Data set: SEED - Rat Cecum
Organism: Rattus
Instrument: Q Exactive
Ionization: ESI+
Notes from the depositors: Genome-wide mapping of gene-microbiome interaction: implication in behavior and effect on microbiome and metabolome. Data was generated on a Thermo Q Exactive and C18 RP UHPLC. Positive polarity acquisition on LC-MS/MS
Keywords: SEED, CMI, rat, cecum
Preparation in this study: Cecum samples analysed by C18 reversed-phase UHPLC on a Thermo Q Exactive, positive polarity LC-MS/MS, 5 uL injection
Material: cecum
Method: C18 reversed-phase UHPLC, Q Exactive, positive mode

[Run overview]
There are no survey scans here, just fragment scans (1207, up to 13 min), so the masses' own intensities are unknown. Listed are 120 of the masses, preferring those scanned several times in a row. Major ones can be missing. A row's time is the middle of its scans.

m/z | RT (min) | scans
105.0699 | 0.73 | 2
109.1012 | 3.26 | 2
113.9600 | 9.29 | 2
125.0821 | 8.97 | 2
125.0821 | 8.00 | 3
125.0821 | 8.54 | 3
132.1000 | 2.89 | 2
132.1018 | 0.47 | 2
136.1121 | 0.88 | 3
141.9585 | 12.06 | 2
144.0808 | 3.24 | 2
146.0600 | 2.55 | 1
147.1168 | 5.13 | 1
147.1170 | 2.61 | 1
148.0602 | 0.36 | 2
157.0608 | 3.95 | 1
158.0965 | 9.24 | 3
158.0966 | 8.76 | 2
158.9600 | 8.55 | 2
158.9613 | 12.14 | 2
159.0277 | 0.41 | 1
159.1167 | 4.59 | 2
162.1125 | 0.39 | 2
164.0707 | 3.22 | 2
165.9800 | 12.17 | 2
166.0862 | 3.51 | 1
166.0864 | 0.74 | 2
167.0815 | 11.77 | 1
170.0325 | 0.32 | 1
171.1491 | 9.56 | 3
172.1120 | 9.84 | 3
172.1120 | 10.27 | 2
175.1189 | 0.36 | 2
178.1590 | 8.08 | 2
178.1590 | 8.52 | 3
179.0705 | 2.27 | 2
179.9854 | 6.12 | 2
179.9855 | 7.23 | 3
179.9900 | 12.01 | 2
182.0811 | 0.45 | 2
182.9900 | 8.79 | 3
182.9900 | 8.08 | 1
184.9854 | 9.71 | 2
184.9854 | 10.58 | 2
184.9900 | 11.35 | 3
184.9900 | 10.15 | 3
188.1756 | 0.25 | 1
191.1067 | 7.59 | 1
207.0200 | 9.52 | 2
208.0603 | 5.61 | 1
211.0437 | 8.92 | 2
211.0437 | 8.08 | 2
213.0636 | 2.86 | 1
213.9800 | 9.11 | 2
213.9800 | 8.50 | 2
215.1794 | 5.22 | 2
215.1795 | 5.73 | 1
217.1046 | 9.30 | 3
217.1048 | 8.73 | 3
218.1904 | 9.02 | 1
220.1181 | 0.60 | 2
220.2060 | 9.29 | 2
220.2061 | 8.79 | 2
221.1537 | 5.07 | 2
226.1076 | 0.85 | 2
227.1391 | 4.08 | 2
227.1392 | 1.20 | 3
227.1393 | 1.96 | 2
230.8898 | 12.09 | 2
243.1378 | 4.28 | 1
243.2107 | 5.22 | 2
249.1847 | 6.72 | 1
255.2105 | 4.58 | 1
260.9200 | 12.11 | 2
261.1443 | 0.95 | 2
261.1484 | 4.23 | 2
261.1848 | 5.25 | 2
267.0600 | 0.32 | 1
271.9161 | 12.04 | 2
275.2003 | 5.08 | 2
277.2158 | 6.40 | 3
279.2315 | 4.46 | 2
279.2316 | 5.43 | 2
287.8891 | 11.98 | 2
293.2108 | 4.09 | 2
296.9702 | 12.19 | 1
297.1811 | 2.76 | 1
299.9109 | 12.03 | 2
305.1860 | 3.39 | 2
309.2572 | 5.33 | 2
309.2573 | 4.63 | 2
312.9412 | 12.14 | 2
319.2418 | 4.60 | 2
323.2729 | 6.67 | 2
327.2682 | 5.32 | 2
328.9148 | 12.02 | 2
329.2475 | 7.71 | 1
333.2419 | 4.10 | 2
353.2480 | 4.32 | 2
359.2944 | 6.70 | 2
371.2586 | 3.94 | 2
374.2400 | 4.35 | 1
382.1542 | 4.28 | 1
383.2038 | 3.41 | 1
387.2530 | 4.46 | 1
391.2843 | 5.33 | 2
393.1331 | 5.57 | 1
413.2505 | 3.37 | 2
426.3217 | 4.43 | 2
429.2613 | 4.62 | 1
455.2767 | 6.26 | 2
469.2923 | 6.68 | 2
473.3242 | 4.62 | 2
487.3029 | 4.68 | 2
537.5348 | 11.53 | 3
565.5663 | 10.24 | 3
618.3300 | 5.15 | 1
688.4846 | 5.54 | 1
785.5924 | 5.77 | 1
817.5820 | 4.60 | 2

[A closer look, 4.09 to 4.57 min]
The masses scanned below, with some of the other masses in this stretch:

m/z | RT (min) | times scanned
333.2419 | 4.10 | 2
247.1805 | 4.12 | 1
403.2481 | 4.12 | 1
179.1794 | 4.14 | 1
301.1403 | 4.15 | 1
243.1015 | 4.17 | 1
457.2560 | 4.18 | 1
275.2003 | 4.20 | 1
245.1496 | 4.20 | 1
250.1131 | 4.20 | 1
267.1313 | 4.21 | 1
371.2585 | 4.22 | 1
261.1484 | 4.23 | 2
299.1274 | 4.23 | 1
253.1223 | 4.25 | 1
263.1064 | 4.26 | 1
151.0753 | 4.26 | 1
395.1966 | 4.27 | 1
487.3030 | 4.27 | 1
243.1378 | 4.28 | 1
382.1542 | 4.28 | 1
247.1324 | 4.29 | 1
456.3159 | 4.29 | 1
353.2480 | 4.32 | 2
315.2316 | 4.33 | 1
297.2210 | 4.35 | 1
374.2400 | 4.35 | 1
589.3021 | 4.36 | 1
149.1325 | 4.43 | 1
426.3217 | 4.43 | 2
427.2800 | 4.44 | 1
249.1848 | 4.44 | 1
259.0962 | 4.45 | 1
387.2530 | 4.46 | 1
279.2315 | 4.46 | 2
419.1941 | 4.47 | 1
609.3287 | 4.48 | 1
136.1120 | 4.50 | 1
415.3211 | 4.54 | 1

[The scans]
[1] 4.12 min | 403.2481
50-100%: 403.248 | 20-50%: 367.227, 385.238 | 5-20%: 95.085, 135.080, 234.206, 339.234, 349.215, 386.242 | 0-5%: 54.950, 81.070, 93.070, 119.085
[M+H]+ of C24H34O5; a weak lead is Gamabufotalin, CC12CCC(O)CC1CCC1C2C(O)CC2(C)C(c3ccc(=O)oc3)CCC12O or something close to it. Likely class: Steroids and steroid derivatives.
Candidates for C24H34O5 [M+H]+, with the chance of each: Gamabufotalin, CC12CCC(O)CC1CCC1C2C(O)CC2(C)C(c3ccc(=O)oc3)CCC12O, p=40% | Telocinobufagin, CC12CCC(O)CC1(O)CCC1C2CCC2(C)C(c3ccc(=O)oc3)CCC12O, p=16% | CC12CCC(O)CC1CCC1C2(O)CCC2(C)C(c3ccc(=O)oc3)CCC12O, p=6% | Bufogenin B, CC12CCC(O)CC1CCC1C2CCC2(C)C(c3ccc(=O)oc3)C(O)CC12O, p=3% | 12alpha-hydroxybufalin, CC12CCC(O)CC1CCC1C2CC(O)C2(C)C(c3ccc(=O)oc3)CCC12O, p=3% | not listed, p=32%
Peak assignments: 403.248: C24H35O5+ precursor | 385.238: C24H33O4+ (H2O lost) | 367.227: C24H31O3+ (2 H2O lost) | 349.215: C24H29O2+ (3 H2O lost) | 135.080: C9H11O+ | 119.085: C9H11+ | 95.085: C7H11+ | 93.070: C7H9+ | 81.070: C6H9+

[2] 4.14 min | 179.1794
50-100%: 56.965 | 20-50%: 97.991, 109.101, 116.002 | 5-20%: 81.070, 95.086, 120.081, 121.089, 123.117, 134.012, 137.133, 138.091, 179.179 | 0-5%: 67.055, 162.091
Ion formula C13H23+; adduct and structure open. Some main peaks are unassigned, so the spectrum may be mixed.

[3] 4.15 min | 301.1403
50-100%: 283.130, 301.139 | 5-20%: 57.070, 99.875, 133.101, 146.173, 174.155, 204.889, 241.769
Losses from the precursor: H2O to 283.130. Low-mass fragments fit 57.070 C4H9+. Ranked ion formulas (unconfirmed): C16H22NaO4+, score 0.10; C11H26O7P+, score 0.08.

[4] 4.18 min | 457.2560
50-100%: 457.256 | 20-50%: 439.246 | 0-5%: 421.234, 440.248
Ion C25H38NaO6+, likely [M+Na]+ of C25H38O6; structure open.
Peak assignments: 457.256: C25H38NaO6+ precursor | 439.246: C25H36NaO5+ (H2O lost)

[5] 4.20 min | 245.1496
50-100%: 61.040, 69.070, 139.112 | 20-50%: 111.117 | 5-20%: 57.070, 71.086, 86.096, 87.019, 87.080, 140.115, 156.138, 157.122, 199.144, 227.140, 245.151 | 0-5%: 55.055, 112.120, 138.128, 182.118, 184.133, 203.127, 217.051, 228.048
Tentatively 2-(carbamoylcarbamoyl)-2-ethyl-3-methylhexanoic acid, CCCC(C)C(CC)(C(=O)O)C(=O)NC(N)=O (C11H20N2O4, [M+H]+). Likely class: Carboxylic acids and derivatives.
Candidates for C11H20N2O4 [M+H]+, with the chance of each: 2-(carbamoylcarbamoyl)-2-ethyl-3-methylhexanoic acid, CCCC(C)C(CC)(C(=O)O)C(=O)NC(N)=O, p=67% | not listed, p=33%
Peak assignments: 245.151: C11H21N2O4+ precursor | 227.140: C11H19N2O3+ (H2O lost) | 199.144: C10H19N2O2+ (CH2O2 lost) | 157.122: C9H17O2+ (C2H4N2O2 lost) | 156.138: C9H18NO+ (C2H3NO3 lost) | 139.112: C9H15O+ | 111.117: C8H15+ | 87.080: C5H11O+ | 87.019: C2H3N2O2+ | 86.096: C5H12N+ | 71.086: C5H11+ | 69.070: C5H9+ | 57.070: C4H9+

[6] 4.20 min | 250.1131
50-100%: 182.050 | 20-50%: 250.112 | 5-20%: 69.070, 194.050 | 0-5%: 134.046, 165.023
Tentatively N-(3-methylbut-2-enyl)-2-methylsulfanyl-7H-purin-6-amine, CSc1nc(NCC=C(C)C)c2[nH]cnc2n1 (C11H15N5S, [M+H]+).
Candidates for C11H15N5S [M+H]+, with the chance of each: N-(3-methylbut-2-enyl)-2-methylsulfanyl-7H-purin-6-amine, CSc1nc(NCC=C(C)C)c2[nH]cnc2n1, p=62% | not listed, p=38%
Peak assignments: 250.112: C11H16N5S+ precursor | 194.050: C7H8N5S+ (C4H8 lost) | 182.050: C6H8N5S+ (C5H8 lost) | 69.070: C5H9+

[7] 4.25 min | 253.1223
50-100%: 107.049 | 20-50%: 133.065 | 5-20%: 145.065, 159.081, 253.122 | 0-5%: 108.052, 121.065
Ion formula C17H17O2+; adduct and structure open.
Candidates for C17H16O2 [M+H]+, with the chance of each: 2,2'-spirobi[1,3-dihydroindene]-5,5'-diol, Oc1ccc2c(c1)CC1(C2)Cc2ccc(O)cc2C1, p=5% | 1,5-bis(4-hydroxyphenyl)-1,4-pentadiene, Oc1ccc(C=CCC=Cc2ccc(O)cc2)cc1, p=4% | Oc1ccc(CC2CC=Cc3cc(O)ccc32)cc1, p=3% | not listed, p=88%
Peak assignments: 253.122: C17H17O2+ precursor | 159.081: C11H11O+ (C6H6O lost) | 145.065: C10H9O+ | 133.065: C9H9O+ | 121.065: C8H9O+ | 107.049: C7H7O+

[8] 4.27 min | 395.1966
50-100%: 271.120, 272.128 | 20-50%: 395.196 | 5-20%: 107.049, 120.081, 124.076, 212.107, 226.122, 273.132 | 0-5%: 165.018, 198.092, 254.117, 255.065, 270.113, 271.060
Ion formula probably C23H27N2O4+.
Peak assignments: 395.196: C23H27N2O4+ precursor | 272.128: C16H18NO3+ | 271.120: C16H17NO3+• | 270.113: C16H16NO3+ | 254.117: C16H16NO2+ | 226.122: C15H16NO+ | 212.107: C14H14NO+ | 198.092: C13H12NO+ | 165.018: C8H5O4+ | 124.076: C7H10NO+ | 120.081: C8H10N+ | 107.049: C7H7O+

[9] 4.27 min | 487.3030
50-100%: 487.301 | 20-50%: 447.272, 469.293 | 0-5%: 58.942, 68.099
Ion C27H44NaO6+, likely [M+Na]+ of C27H44O6; structure open.
Peak assignments: 487.301: C27H44NaO6+ precursor | 469.293: C27H42NaO5+ (H2O lost) | 447.272: C24H40NaO6+ (C3H4 lost)

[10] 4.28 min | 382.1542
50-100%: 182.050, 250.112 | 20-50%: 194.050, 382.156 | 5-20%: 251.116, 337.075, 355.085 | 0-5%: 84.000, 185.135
[M+H]+ of C16H23N5O4S, probably CSc1nc(NCC=C(C)C)c2ncn(C3OC(CO)C(O)C3O)c2n1. Likely class: Purine nucleosides.
Candidates for C16H23N5O4S [M+H]+, with the chance of each: CSc1nc(NCC=C(C)C)c2ncn(C3OC(CO)C(O)C3O)c2n1, p=77% | not listed, p=23%
Peak assignments: 382.156: C16H24N5O4S+ precursor | 250.112: C11H16N5S+ (piece *n1cnc2c(NCC=C(C)C)nc(SC)nc21) | 194.050: C7H8N5S+ | 182.050: C6H8N5S+

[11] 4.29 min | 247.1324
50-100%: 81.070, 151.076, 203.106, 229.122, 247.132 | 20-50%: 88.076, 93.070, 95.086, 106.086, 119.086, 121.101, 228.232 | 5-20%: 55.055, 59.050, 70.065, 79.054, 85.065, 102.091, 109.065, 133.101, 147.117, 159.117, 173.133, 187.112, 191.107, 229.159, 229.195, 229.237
Losses from the precursor: H2O to 229.122, C2H4O2 to 187.112, C2H2O3 to 173.133. Low-mass fragments fit 173.133 C13H17+, 159.117 C12H15+, 151.076 C9H11O2+, 147.117 C11H15+, 133.101 C10H13+, 121.101 C9H13+, 119.086 C9H11+, 109.065 C7H9O+, 102.091 C5H12NO+, 95.086 C7H11+, 93.070 C7H9+, 88.076 C4H10NO+, 85.065 C5H9O+, 81.070 C6H9+, 79.054 C6H7+, 70.065 C4H8N+, 59.050 C3H7O+.

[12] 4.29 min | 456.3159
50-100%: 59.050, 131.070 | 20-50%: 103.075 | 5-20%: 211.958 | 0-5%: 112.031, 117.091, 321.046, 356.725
Ion C21H46NO9+, likely [M+NH4]+ of C21H42O9; structure open.
Candidates for C21H42O9 [M+NH4]+, with the chance of each: CC(O)COC(C)COC(C)COC(C)COC(C)COC(C)COC(C)C(=O)O (in silico), p=15% | CC(O)COC(C)COC(C)COC(C)COC(C)COC(C)COCCC(=O)O, p=5% | not listed, p=80%
Peak assignments: 131.070: C6H11O3+ | 117.091: C6H13O2+ | 103.075: C5H11O2+ | 59.050: C3H7O+

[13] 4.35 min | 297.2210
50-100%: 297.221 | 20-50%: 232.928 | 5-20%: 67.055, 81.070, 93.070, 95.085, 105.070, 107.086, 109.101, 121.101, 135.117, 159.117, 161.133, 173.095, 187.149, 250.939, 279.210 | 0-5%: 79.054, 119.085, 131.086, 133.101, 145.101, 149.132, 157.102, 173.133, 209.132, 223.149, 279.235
Ion formula C21H29O+; adduct and structure open. Likely class: Steroids and steroid derivatives. This scan alone may not settle the call.
Candidates, with the chance of each: 16-Dehydropregnenolone, CC(=O)C1=CCC2C3CC=C4CC(O)CCC4(C)C3CCC12C as [M+H-H2O]+, p=11% | CC(=O)C1=CCC2C3=CC=C4CCCCC4(C)C3CCC12C as [M+H]+, p=8% | CC(O)C1CCC2C3C(=O)C=C4CC(O)CCC4(C)C3CCC12C as [M+H-2H2O]+, p=3% | not listed, p=78%
Peak assignments: 297.221: C21H29O+ precursor | 279.210: C21H27+ (H2O lost) | 223.149: C17H19+ (C4H10O lost) | 209.132: C16H17+ (C5H12O lost) | 187.149: C14H19+ | 173.133: C13H17+ | 161.133: C12H17+ | 159.117: C12H15+ | 149.132: C11H17+ | 145.101: C11H13+ | 135.117: C10H15+ | 133.101: C10H13+ | 131.086: C10H11+ | 121.101: C9H13+ | 119.085: C9H11+ | 109.101: C8H13+ | 107.086: C8H11+ | 105.070: C8H9+ | 95.085: C7H11+ | 93.070: C7H9+ | 81.070: C6H9+ | 79.054: C6H7+ | 67.055: C5H7+

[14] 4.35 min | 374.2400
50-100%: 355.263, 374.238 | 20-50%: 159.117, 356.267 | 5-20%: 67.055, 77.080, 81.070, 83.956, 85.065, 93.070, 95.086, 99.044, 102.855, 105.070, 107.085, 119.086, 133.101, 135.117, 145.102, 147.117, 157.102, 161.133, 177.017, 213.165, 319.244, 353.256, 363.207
Low-mass fragments fit 161.133 C12H17+, 159.117 C12H15+, 147.117 C11H15+, 135.117 C10H15+, 133.101 C10H13+, 119.086 C9H11+, 107.085 C8H11+, 105.070 C8H9+, 99.044 C5H7O2+, 95.086 C7H11+, 93.070 C7H9+, 85.065 C5H9O+, 81.070 C6H9+, 67.055 C5H7+.

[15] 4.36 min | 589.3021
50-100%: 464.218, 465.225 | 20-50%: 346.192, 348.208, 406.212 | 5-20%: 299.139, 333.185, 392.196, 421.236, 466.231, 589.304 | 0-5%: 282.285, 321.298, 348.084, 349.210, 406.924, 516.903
Ion C33H41N4O6+, likely [M+H]+ of C33H40N4O6; structure open. Likely class: Tetrapyrroles and derivatives.
Candidates for C33H40N4O6 [M+H]+, with the chance of each: CC=C1C(=CC2=NC(=Cc3[nH]c(CC4NC(=O)C(CC)=C4C)c(C)c3CCC(=O)O)C(CCC(=O)O)=C2C)NC(=O)C1C (in silico), p=10% | not listed, p=90%
Peak assignments: 589.304: C33H41N4O6+ precursor | 465.225: C26H31N3O5+• | 464.218: C26H30N3O5+ | 421.236: C25H31N3O3+• | 406.212: C24H28N3O3+ | 392.196: C23H26N3O3+ | 348.208: C22H26N3O+ | 346.192: C22H24N3O+ | 333.185: C23H25O2+ | 299.139: C17H19N2O3+

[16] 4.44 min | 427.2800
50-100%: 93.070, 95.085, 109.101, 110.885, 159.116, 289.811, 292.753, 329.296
Ion formula probably C22H39N2O6+.
Peak assignments: 159.116: C12H15+ | 109.101: C8H13+ | 95.085: C7H11+ | 93.070: C7H9+

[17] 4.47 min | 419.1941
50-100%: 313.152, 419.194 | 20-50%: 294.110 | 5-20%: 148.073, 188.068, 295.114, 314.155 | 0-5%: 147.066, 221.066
Ion formula probably C23H28N2NaO4+.
Peak assignments: 419.194: C23H28N2NaO4+ precursor | 313.152: C16H22N2NaO3+ | 294.110: C16H17NNaO3+ | 188.068: C9H11NNaO2+ | 148.073: C7H11NNaO+

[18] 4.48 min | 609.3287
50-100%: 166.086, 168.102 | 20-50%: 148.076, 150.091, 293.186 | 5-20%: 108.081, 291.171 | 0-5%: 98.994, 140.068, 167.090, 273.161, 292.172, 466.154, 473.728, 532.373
Ion formula C33H45N4O7+; adduct and structure open. Likely class: Tetrapyrroles and derivatives.
Peak assignments: 293.186: C16H25N2O3+ | 291.171: C16H23N2O3+ | 168.102: C9H14NO2+ | 166.086: C9H12NO2+ | 150.091: C9H12NO+ | 148.076: C9H10NO+ | 108.081: C7H10N+

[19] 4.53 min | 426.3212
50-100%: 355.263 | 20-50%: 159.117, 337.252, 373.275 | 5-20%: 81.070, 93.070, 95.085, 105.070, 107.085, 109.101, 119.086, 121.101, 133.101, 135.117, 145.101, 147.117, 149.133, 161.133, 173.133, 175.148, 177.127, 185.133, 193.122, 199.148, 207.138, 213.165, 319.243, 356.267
[M+NH4]+ of C24H40O5, probably Muricholic acid, CC(CCC(=O)O)C1CCC2C3C(O)C(O)C4CC(O)CCC4(C)C3CCC12C. Likely class: Steroids and steroid derivatives.
Candidates for C24H40O5 [M+NH4]+, with the chance of each: Muricholic acid, CC(CCC(=O)O)C1CCC2C3C(O)C(O)C4CC(O)CCC4(C)C3CCC12C, p=73% | CC(CCC(=O)O)C1CCC2C3C(O)CC4CC(O)CCC4(C)C3C(O)CC12C, p=5% | not listed, p=22%
Peak assignments: 373.275: C24H37O3+ (2 H2O + NH3 lost) | 355.263: C24H35O2+ | 337.252: C24H33O+ | 207.138: C13H19O2+ | 199.148: C15H19+ | 193.122: C12H17O2+ | 185.133: C14H17+ | 177.127: C12H17O+ | 175.148: C13H19+ | 173.133: C13H17+ | 161.133: C12H17+ | 159.117: C12H15+ | 149.133: C11H17+ | 147.117: C11H15+ | 145.101: C11H13+ | 135.117: C10H15+ | 133.101: C10H13+ | 121.101: C9H13+ | 119.086: C9H11+ | 109.101: C8H13+ | 107.085: C8H11+ | 105.070: C8H9+ | 95.085: C7H11+ | 93.070: C7H9+ | 81.070: C6H9+

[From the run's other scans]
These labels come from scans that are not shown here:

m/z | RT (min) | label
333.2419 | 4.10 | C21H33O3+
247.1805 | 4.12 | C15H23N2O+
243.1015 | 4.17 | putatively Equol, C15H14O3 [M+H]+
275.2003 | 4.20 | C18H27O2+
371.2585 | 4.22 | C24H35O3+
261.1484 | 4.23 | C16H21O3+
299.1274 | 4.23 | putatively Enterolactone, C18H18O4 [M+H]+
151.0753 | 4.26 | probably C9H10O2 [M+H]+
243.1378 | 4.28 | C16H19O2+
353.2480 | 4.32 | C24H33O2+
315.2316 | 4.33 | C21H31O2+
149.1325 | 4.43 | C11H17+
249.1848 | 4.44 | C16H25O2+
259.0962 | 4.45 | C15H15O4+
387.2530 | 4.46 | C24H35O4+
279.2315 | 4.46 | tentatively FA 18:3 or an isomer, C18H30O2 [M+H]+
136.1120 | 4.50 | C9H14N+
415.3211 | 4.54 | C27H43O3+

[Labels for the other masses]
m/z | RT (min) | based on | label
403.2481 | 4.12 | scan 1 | tentatively Gamabufotalin or an isomer, C24H34O5 [M+H]+
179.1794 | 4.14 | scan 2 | probably C13H23+ (the spectrum may be mixed)
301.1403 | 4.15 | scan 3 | unassigned
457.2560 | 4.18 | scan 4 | probably C25H38O6 [M+Na]+
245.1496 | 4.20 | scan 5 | tentatively 2-(carbamoylcarbamoyl)-2-ethyl-3-methylhexanoic acid, C11H20N2O4 [M+H]+
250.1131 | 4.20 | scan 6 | tentatively N-(3-methylbut-2-enyl)-2-methylsulfanyl-7H-purin-6-amine, C11H15N5S [M+H]+
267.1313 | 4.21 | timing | probably [M+Na]+ of the molecule that gives 245.1496 (C11H20N2O4)
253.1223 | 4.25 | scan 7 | C17H17O2+
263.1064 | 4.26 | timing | probably [M+H-2H2O]+ of the molecule that gives 299.1274 (putatively Enterolactone)
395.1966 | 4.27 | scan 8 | tentatively C23H27N2O4+
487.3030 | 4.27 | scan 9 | probably C27H44O6 [M+Na]+
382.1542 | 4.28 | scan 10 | likely CSc1nc(NCC=C(C)C)c2ncn(C3OC(CO)C(O)C3O)c2n1, C16H23N5O4S [M+H]+
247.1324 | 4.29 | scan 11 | unassigned
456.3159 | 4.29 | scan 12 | probably C21H42O9 [M+NH4]+
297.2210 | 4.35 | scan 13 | probably C21H29O+
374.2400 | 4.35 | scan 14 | unassigned
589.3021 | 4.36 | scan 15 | probably C33H40N4O6 [M+H]+
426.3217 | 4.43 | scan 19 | likely Muricholic acid, C24H40O5 [M+NH4]+
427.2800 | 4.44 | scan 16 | tentatively C22H39N2O6+
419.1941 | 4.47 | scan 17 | tentatively C23H28N2NaO4+
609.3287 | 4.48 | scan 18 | C33H45N4O7+

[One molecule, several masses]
- At 4.20 min, 2 masses probably come from one molecule, tentatively 2-(carbamoylcarbamoyl)-2-ethyl-3-methylhexanoic acid (C11H20N2O4): 245.1496 [M+H]+ and 267.1313 [M+Na]+.
- At 4.23 min, 2 masses probably come from one molecule, putatively Enterolactone (C18H18O4): 299.1274 [M+H]+ and 263.1064 [M+H-2H2O]+.